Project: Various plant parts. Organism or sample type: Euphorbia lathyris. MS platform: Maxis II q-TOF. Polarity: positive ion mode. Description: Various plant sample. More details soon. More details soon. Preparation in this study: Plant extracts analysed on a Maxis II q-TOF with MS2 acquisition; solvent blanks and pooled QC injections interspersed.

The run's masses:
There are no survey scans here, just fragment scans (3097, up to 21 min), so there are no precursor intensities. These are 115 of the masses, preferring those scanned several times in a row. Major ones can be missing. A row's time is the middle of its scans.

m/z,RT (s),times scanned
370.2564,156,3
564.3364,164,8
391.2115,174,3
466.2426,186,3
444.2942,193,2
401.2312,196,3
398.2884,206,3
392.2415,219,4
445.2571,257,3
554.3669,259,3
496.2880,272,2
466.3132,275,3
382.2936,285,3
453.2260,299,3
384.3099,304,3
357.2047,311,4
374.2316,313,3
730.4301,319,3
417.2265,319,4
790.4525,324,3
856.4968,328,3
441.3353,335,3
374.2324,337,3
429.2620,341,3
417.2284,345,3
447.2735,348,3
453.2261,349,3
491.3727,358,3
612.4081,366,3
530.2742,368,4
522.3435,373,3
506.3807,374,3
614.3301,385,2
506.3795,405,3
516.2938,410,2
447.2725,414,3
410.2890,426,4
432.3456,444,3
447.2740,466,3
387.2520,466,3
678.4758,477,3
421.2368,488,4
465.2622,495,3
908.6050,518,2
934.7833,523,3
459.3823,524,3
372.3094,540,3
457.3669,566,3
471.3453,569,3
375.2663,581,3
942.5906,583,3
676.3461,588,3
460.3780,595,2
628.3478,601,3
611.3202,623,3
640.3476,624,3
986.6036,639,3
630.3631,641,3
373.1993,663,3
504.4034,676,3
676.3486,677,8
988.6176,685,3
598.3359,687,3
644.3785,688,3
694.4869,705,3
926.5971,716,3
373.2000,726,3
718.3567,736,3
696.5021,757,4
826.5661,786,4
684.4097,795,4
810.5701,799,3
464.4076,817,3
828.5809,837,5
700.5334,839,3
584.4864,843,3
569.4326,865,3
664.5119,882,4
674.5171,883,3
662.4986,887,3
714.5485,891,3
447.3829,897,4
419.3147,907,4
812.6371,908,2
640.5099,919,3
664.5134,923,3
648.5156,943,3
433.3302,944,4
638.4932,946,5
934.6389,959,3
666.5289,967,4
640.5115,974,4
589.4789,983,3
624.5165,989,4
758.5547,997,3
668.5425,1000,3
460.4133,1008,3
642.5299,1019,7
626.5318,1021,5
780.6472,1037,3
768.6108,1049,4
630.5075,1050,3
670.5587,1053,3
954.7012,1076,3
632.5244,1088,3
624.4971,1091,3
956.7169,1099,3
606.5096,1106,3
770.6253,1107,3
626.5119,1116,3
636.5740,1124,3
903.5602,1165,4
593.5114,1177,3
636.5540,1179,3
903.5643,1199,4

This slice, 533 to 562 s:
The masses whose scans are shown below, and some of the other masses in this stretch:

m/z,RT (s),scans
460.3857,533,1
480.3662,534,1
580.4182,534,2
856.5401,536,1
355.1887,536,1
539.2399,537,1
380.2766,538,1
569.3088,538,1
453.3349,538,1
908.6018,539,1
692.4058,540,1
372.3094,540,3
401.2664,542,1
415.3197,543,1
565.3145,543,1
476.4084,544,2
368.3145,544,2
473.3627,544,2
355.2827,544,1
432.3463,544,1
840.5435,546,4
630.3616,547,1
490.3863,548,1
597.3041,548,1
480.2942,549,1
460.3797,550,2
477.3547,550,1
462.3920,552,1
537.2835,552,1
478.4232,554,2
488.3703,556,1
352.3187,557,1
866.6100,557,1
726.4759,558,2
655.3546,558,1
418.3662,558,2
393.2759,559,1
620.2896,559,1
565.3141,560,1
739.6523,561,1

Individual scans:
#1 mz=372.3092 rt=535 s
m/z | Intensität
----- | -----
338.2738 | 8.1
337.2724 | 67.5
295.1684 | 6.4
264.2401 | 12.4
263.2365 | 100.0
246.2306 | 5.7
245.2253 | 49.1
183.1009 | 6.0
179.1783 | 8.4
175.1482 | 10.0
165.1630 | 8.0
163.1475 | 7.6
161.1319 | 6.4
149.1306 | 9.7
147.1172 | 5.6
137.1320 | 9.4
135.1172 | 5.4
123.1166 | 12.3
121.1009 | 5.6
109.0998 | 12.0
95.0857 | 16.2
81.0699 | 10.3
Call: The ion is C21H42NO4+.
Fragment ions:
81.0699 = C6H9+
95.0857 = C7H11+
109.0998 = C8H13+
123.1166 = C9H15+
137.1320 = C10H17+
163.1475 = C12H19+
165.1630 = C12H21+
175.1482 = C13H19+
179.1783 = C13H23+
183.1009 = C10H15O3+
245.2253 = C18H29+
263.2365 = C18H31O+
337.2724 = C21H37O3+

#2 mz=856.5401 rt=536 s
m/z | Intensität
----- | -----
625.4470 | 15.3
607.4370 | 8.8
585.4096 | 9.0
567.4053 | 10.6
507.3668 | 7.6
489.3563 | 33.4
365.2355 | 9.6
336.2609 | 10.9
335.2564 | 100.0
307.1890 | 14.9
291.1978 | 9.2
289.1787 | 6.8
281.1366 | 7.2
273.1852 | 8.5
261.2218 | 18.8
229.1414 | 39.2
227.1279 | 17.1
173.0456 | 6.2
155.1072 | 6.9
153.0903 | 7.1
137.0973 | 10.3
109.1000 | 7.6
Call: By mass alone: 109.1000 C8H13+.

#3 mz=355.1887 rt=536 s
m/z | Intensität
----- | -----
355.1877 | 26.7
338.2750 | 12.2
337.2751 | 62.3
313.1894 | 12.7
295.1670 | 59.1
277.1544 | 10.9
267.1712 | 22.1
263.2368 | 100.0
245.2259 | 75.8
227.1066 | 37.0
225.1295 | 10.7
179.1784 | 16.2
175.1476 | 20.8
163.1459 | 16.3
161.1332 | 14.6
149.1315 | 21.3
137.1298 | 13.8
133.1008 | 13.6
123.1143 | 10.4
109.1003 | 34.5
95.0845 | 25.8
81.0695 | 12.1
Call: Tentative composition C22H27O4+.

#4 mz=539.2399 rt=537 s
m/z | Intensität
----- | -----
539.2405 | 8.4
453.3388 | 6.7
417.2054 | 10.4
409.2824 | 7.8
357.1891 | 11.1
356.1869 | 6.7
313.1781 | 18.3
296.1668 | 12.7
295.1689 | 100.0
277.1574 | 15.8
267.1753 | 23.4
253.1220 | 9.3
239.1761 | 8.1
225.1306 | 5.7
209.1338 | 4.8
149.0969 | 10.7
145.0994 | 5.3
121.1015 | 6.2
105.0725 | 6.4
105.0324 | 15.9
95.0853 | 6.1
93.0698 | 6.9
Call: Tentative composition C34H35O6+. A better scan would help confirm this.
Fragment ions:
93.0698 = C7H9+
95.0853 = C7H11+
105.0324 = C7H5O+
145.0994 = C11H13+
225.1306 = C9H21O6+
253.1220 = C17H17O2+
277.1574 = C20H21O+
295.1689 = C20H23O2+
313.1781 = C20H25O3+
417.2054 = C27H29O4+
539.2405 = C34H35O6+ precursor
Structure candidates for C34H36O7 [M+H-H2O]+, most likely first:
Ingenol 3,20-dibenzoate, CC1=CC23C(=O)C(C=C(COC(=O)c4ccccc4)C(O)C2(O)C1OC(=O)c1ccccc1)C1C(CC3C)C1(C)C, p=22%
CC1=CC23C(=O)C(C=C(CO)C(O)C2(OC(=O)c2ccccc2)C1OC(=O)c1ccccc1)C1C(CC3C)C1(C)C, p=4%
other, p=74%

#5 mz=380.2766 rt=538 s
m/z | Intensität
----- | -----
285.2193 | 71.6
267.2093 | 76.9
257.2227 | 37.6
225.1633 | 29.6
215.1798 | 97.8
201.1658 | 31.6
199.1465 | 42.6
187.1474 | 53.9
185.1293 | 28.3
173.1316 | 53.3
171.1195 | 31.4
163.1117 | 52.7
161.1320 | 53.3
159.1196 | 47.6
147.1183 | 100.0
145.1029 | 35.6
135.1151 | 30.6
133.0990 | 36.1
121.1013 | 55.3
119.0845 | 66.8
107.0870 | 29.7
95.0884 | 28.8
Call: Tentative composition C22H38NO4+.

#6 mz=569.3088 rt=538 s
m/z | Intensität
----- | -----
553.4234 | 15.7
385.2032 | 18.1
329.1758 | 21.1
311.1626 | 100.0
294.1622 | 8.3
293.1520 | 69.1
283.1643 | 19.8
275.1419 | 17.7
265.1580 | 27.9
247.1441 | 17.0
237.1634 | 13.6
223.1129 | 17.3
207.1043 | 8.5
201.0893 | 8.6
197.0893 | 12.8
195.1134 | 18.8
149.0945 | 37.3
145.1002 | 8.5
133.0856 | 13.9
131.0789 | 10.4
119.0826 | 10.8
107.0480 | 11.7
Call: The ion is C33H45O8+.
Fragment ions:
107.0480 = C7H7O+
145.1002 = C11H13+
149.0945 = C10H13O+
201.0893 = C13H13O2+
237.1634 = C18H21+
265.1580 = C19H21O+
275.1419 = C20H19O+
293.1520 = C20H21O2+
311.1626 = C20H23O3+

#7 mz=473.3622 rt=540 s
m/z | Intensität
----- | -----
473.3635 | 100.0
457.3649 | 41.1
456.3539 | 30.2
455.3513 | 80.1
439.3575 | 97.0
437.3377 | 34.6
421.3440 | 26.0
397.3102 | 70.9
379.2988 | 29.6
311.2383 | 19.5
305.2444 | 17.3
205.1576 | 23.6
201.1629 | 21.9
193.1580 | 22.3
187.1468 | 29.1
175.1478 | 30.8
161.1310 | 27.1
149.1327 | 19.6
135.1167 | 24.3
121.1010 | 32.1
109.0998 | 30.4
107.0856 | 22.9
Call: Precursor loses H2O to 455.3513. Ranked ion formulas (unconfirmed): C30H49O4+ 0.89. Under C30H49O4+: fragments: 455.3513 C30H47O3+, 437.3377 C30H45O2+, 397.3102 C27H41O2+, 379.2988 C27H39O+, 305.2444 C20H33O2+, 205.1576 C14H21O+, 201.1629 C15H21+, 193.1580 C13H21O+, 187.1468 C14H19+, 175.1478 C13H19+, 135.1167 C10H15+, 109.0998 C8H13+, 107.0856 C8H11+. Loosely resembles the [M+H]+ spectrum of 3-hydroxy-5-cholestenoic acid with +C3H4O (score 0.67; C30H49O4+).

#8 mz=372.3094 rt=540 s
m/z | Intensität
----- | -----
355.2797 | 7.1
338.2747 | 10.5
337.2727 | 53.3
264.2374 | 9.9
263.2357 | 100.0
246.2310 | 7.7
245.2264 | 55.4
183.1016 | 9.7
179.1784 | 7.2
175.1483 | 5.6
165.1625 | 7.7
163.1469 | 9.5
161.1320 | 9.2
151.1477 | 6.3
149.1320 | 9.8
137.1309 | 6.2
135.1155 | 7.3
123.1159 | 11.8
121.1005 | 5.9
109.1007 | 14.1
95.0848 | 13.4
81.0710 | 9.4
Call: [M+NH4]+ of MG 18:2, C21H38O4.
Fragment ions:
95.0848 = C7H11+
109.1007 = C8H13+
123.1159 = C9H15+
135.1155 = C10H15+
137.1309 = C10H17+
151.1477 = C11H19+
163.1469 = C12H19+
165.1625 = C12H21+
175.1483 = C13H19+
179.1784 = C13H23+
183.1016 = C10H15O3+
245.2264 = C18H29+
263.2357 = C18H31O+
337.2727 = C21H37O3+

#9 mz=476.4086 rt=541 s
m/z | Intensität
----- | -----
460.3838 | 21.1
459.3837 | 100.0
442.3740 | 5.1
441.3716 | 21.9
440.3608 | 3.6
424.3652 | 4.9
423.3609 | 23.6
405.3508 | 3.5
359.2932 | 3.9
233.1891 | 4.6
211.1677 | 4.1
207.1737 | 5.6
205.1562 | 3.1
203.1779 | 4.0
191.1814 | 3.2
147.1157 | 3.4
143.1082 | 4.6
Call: Likely formula C30H50O3 ([M+NH4]+, ion C30H54NO3+).

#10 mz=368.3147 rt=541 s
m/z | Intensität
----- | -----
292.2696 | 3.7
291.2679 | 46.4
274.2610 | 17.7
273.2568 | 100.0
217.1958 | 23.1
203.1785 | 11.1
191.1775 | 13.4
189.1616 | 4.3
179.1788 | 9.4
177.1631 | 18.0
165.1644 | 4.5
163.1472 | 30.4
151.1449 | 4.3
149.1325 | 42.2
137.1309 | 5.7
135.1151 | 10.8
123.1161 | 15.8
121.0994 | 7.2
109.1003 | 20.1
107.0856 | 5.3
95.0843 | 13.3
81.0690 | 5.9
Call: Likely formula C22H38O3 ([M+NH4]+, ion C22H42NO3+).
Fragment ions:
81.0690 = C6H9+
95.0843 = C7H11+
107.0856 = C8H11+
109.1003 = C8H13+
123.1161 = C9H15+
135.1151 = C10H15+
137.1309 = C10H17+
163.1472 = C12H19+
177.1631 = C13H21+
179.1788 = C13H23+
189.1616 = C14H21+
191.1775 = C14H23+
273.2568 = C20H33+
291.2679 = C20H35O+

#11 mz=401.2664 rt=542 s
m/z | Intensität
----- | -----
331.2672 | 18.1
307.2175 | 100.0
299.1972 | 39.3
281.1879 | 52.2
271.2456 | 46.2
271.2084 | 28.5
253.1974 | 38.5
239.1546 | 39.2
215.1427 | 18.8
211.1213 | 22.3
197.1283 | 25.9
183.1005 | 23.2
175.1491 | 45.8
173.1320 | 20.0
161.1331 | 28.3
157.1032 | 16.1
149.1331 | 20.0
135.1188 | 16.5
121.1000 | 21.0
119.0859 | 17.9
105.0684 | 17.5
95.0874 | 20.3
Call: Tentative composition C25H37O4+.

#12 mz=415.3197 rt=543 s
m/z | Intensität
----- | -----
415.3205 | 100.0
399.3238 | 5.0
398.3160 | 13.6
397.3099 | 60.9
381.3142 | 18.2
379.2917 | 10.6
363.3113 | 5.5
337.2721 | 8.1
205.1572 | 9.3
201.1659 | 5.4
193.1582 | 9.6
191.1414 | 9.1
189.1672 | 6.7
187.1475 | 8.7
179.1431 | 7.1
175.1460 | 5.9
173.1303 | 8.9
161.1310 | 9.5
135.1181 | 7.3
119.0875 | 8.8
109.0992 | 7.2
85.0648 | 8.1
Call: The ion is C27H43O3+.
Fragment ions:
85.0648 = C5H9O+
173.1303 = C13H17+
175.1460 = C13H19+
179.1431 = C12H19O+
187.1475 = C14H19+
191.1414 = C13H19O+
193.1582 = C13H21O+
205.1572 = C14H21O+
337.2721 = C21H37O3+
397.3099 = C27H41O2+
415.3205 = C27H43O3+ precursor

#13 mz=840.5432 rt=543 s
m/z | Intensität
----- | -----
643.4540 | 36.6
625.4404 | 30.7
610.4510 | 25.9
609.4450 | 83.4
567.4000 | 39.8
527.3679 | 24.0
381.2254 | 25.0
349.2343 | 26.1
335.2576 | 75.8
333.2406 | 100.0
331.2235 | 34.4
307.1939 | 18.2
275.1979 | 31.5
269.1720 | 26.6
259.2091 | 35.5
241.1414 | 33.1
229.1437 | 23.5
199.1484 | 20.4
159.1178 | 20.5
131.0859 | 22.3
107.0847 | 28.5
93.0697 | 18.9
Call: By mass alone: 107.0847 C8H11+, 93.0697 C7H9+.

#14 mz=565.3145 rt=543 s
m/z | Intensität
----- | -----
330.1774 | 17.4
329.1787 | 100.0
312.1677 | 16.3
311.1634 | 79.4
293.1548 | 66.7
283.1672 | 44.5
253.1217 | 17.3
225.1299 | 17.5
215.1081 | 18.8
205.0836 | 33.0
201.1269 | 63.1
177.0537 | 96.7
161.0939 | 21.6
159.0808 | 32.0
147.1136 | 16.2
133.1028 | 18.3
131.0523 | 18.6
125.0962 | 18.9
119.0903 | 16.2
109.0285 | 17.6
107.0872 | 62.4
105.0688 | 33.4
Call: By mass alone: 125.0962 C8H13O+, 109.0285 C6H5O2+, 105.0688 C8H9+.

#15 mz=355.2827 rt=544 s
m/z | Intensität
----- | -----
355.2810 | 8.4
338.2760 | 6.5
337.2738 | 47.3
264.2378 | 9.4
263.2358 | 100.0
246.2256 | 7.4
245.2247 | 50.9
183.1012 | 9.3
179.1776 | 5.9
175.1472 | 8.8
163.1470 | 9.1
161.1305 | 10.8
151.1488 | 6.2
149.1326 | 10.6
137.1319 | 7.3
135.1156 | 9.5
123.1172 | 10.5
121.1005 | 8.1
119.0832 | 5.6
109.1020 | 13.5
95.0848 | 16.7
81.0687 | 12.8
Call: Appears at about the same time as scan 8, and together they fit one molecule, C21H38O4, as [M+NH4]+ there and [M+H]+ here. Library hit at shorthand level: MG 18:2 | C21H38O4 | [M+H]+.
Fragment ions:
81.0687 = C6H9+
95.0848 = C7H11+
123.1172 = C9H15+
135.1156 = C10H15+
137.1319 = C10H17+
163.1470 = C12H19+
175.1472 = C13H19+
179.1776 = C13H23+
245.2247 = C18H29+
263.2358 = C18H31O+
337.2738 = C21H37O3+
355.2810 = C21H39O4+ precursor

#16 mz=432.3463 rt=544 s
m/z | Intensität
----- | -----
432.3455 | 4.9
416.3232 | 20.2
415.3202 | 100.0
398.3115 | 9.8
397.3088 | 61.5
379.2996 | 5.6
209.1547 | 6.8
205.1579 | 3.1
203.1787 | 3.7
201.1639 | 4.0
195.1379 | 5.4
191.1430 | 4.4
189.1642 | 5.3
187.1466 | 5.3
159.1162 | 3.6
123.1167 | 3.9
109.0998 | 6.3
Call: Likely formula C27H42O3 ([M+NH4]+, ion C27H46NO3+).
Fragment ions:
109.0998 = C8H13+
187.1466 = C14H19+
191.1430 = C13H19O+
195.1379 = C12H19O2+
379.2996 = C27H39O+
397.3088 = C27H41O2+
415.3202 = C27H43O3+
432.3455 = C27H46NO3+ precursor

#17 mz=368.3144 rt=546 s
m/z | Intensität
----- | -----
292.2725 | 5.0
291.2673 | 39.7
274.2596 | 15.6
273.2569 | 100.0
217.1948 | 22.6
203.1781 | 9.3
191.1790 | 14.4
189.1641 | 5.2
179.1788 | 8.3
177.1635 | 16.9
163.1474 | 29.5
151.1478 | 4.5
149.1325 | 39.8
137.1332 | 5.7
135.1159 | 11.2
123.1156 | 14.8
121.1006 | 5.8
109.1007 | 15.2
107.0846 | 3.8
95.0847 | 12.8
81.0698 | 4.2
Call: Likely formula C22H38O3 ([M+NH4]+, ion C22H42NO3+).
Fragment ions:
81.0698 = C6H9+
95.0847 = C7H11+
109.1007 = C8H13+
123.1156 = C9H15+
135.1159 = C10H15+
151.1478 = C11H19+
163.1474 = C12H19+
177.1635 = C13H21+
179.1788 = C13H23+
191.1790 = C14H23+
273.2569 = C20H33+
291.2673 = C20H35O+

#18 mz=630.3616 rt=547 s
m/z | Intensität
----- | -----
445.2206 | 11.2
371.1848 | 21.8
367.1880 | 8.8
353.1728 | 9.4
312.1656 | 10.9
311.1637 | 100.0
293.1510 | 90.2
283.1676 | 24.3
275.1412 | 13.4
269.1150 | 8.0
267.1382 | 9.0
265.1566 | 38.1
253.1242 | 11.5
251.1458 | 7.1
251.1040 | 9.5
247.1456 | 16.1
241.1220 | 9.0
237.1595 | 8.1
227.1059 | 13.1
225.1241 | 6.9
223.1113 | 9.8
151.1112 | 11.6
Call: Likely formula C35H48O9 ([M+NH4]+, ion C35H52NO9+).
Fragment ions:
151.1112 = C10H15O+
223.1113 = C16H15O+
227.1059 = C15H15O2+
241.1220 = C16H17O2+
247.1456 = C19H19+
251.1040 = C17H15O2+
265.1566 = C19H21O+
269.1150 = C17H17O3+
275.1412 = C20H19O+
283.1676 = C19H23O2+
293.1510 = C20H21O2+
311.1637 = C20H23O3+
353.1728 = C22H25O4+
367.1880 = C23H27O4+
371.1848 = C22H27O5+
445.2206 = C25H33O7+

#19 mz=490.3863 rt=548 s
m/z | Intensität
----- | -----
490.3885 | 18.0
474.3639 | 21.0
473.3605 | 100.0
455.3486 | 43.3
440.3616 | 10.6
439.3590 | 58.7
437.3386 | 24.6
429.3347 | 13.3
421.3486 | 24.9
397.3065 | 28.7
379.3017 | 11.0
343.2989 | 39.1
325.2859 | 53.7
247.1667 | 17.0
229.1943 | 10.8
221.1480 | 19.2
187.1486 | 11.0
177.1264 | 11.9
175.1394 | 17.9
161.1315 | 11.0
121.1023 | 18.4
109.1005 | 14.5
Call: Likely formula C30H48O4 ([M+NH4]+, ion C30H52NO4+).
Fragment ions:
109.1005 = C8H13+
177.1264 = C12H17O+
229.1943 = C17H25+
247.1667 = C16H23O2+
325.2859 = C24H37+
343.2989 = C24H39O+
397.3065 = C27H41O2+
429.3347 = C28H45O3+
437.3386 = C30H45O2+
455.3486 = C30H47O3+
473.3605 = C30H49O4+
490.3885 = C30H52NO4+ precursor

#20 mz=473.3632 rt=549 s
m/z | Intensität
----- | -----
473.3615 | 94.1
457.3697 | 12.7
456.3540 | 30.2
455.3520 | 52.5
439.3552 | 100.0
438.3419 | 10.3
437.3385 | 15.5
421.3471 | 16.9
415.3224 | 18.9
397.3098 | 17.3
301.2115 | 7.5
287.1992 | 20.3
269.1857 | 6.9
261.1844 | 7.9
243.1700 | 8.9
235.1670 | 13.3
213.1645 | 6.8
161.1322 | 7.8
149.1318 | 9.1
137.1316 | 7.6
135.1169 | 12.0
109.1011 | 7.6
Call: The ion is C30H49O4+.

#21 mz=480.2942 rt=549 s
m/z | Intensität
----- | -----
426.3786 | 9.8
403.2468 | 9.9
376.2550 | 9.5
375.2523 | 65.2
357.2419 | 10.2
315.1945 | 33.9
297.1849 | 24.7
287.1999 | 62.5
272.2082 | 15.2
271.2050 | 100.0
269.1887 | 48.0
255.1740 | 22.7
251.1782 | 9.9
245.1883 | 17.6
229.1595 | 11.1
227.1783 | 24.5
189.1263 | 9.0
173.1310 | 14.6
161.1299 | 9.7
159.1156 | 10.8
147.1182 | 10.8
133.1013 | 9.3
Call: Tentative composition C26H42NO7+.
Fragment ions:
159.1156 = C12H15+
173.1310 = C13H17+
189.1263 = C13H17O+
227.1783 = C17H23+
245.1883 = C17H25O+
251.1782 = C19H23+
255.1740 = C18H23O+
269.1887 = C19H25O+
271.2050 = C19H27O+
287.1999 = C19H27O2+
315.1945 = C20H27O3+
357.2419 = C23H33O3+
375.2523 = C23H35O4+
403.2468 = C24H35O5+

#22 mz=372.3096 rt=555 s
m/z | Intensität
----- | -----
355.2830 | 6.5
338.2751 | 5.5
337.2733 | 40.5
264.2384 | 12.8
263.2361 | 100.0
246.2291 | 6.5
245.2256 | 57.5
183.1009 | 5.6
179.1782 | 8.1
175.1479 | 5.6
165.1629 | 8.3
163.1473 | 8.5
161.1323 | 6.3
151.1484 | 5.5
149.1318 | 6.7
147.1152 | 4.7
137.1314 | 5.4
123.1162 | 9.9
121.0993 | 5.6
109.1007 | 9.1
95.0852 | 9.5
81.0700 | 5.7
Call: [M+NH4]+ of MG 18:2, C21H38O4.
Fragment ions:
81.0700 = C6H9+
95.0852 = C7H11+
109.1007 = C8H13+
123.1162 = C9H15+
137.1314 = C10H17+
147.1152 = C11H15+
163.1473 = C12H19+
165.1629 = C12H21+
175.1479 = C13H19+
179.1782 = C13H23+
183.1009 = C10H15O3+
245.2256 = C18H29+
263.2361 = C18H31O+
337.2733 = C21H37O3+
355.2830 = C21H39O4+

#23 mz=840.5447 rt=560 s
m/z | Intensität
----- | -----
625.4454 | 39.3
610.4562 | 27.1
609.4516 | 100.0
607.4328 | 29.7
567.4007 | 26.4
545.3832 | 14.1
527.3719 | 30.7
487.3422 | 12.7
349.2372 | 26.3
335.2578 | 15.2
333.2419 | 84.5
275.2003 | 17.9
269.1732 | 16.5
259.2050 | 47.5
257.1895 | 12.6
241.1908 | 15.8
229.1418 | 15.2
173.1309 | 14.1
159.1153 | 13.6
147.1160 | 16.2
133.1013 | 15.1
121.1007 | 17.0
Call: By mass alone: 173.1309 C13H17+, 159.1153 C12H15+, 147.1160 C11H15+.

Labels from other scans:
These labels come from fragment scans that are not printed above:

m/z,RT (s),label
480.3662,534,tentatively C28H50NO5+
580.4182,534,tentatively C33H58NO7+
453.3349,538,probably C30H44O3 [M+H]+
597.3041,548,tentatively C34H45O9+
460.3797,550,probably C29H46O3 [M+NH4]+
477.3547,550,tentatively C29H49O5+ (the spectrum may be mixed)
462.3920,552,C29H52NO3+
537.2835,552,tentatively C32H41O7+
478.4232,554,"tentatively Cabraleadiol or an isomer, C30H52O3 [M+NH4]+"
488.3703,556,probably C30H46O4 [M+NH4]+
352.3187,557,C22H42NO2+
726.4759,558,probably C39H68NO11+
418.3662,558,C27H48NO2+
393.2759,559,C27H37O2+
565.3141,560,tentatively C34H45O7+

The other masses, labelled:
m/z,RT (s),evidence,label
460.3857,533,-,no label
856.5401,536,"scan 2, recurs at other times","no label (perhaps background, or a peak's tail)"
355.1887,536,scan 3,tentatively C22H27O4+
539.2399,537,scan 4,tentatively C34H35O6+
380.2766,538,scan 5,tentatively C22H38NO4+
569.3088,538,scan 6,C33H45O8+
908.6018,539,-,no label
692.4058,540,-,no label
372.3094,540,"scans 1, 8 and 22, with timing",probably [M+NH4]+ of the molecule that gives 355.2827 (putatively MG 18:2)
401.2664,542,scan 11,tentatively C25H37O4+
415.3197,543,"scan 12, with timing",probably [M+H]+ of the molecule that gives 432.3463 (C27H42O3)
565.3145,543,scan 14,no label
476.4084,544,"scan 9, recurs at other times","probably C30H50O3 [M+NH4]+ (perhaps background, or a peak's tail)"
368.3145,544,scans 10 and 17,probably C22H38O3 [M+NH4]+
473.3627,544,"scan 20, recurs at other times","probably C30H49O4+ (perhaps background, or a peak's tail)"
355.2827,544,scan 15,"putatively MG 18:2, C21H38O4 [M+H]+"
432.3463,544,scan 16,probably C27H42O3 [M+NH4]+
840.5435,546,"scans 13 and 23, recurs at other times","no label (perhaps background, or a peak's tail)"
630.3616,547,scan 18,probably C35H48O9 [M+NH4]+
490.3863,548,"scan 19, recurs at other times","probably C30H48O4 [M+NH4]+ (perhaps background, or a peak's tail)"
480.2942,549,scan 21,tentatively C26H42NO7+
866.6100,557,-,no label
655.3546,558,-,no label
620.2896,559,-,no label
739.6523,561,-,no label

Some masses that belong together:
- At 544 s, 2 masses probably come from one molecule, putatively MG 18:2 (C21H38O4): 355.2827 [M+H]+ and 372.3094 [M+NH4]+.
- At 544 s, 2 masses probably come from one molecule, C27H42O3: 432.3463 [M+NH4]+ and 415.3197 [M+H]+.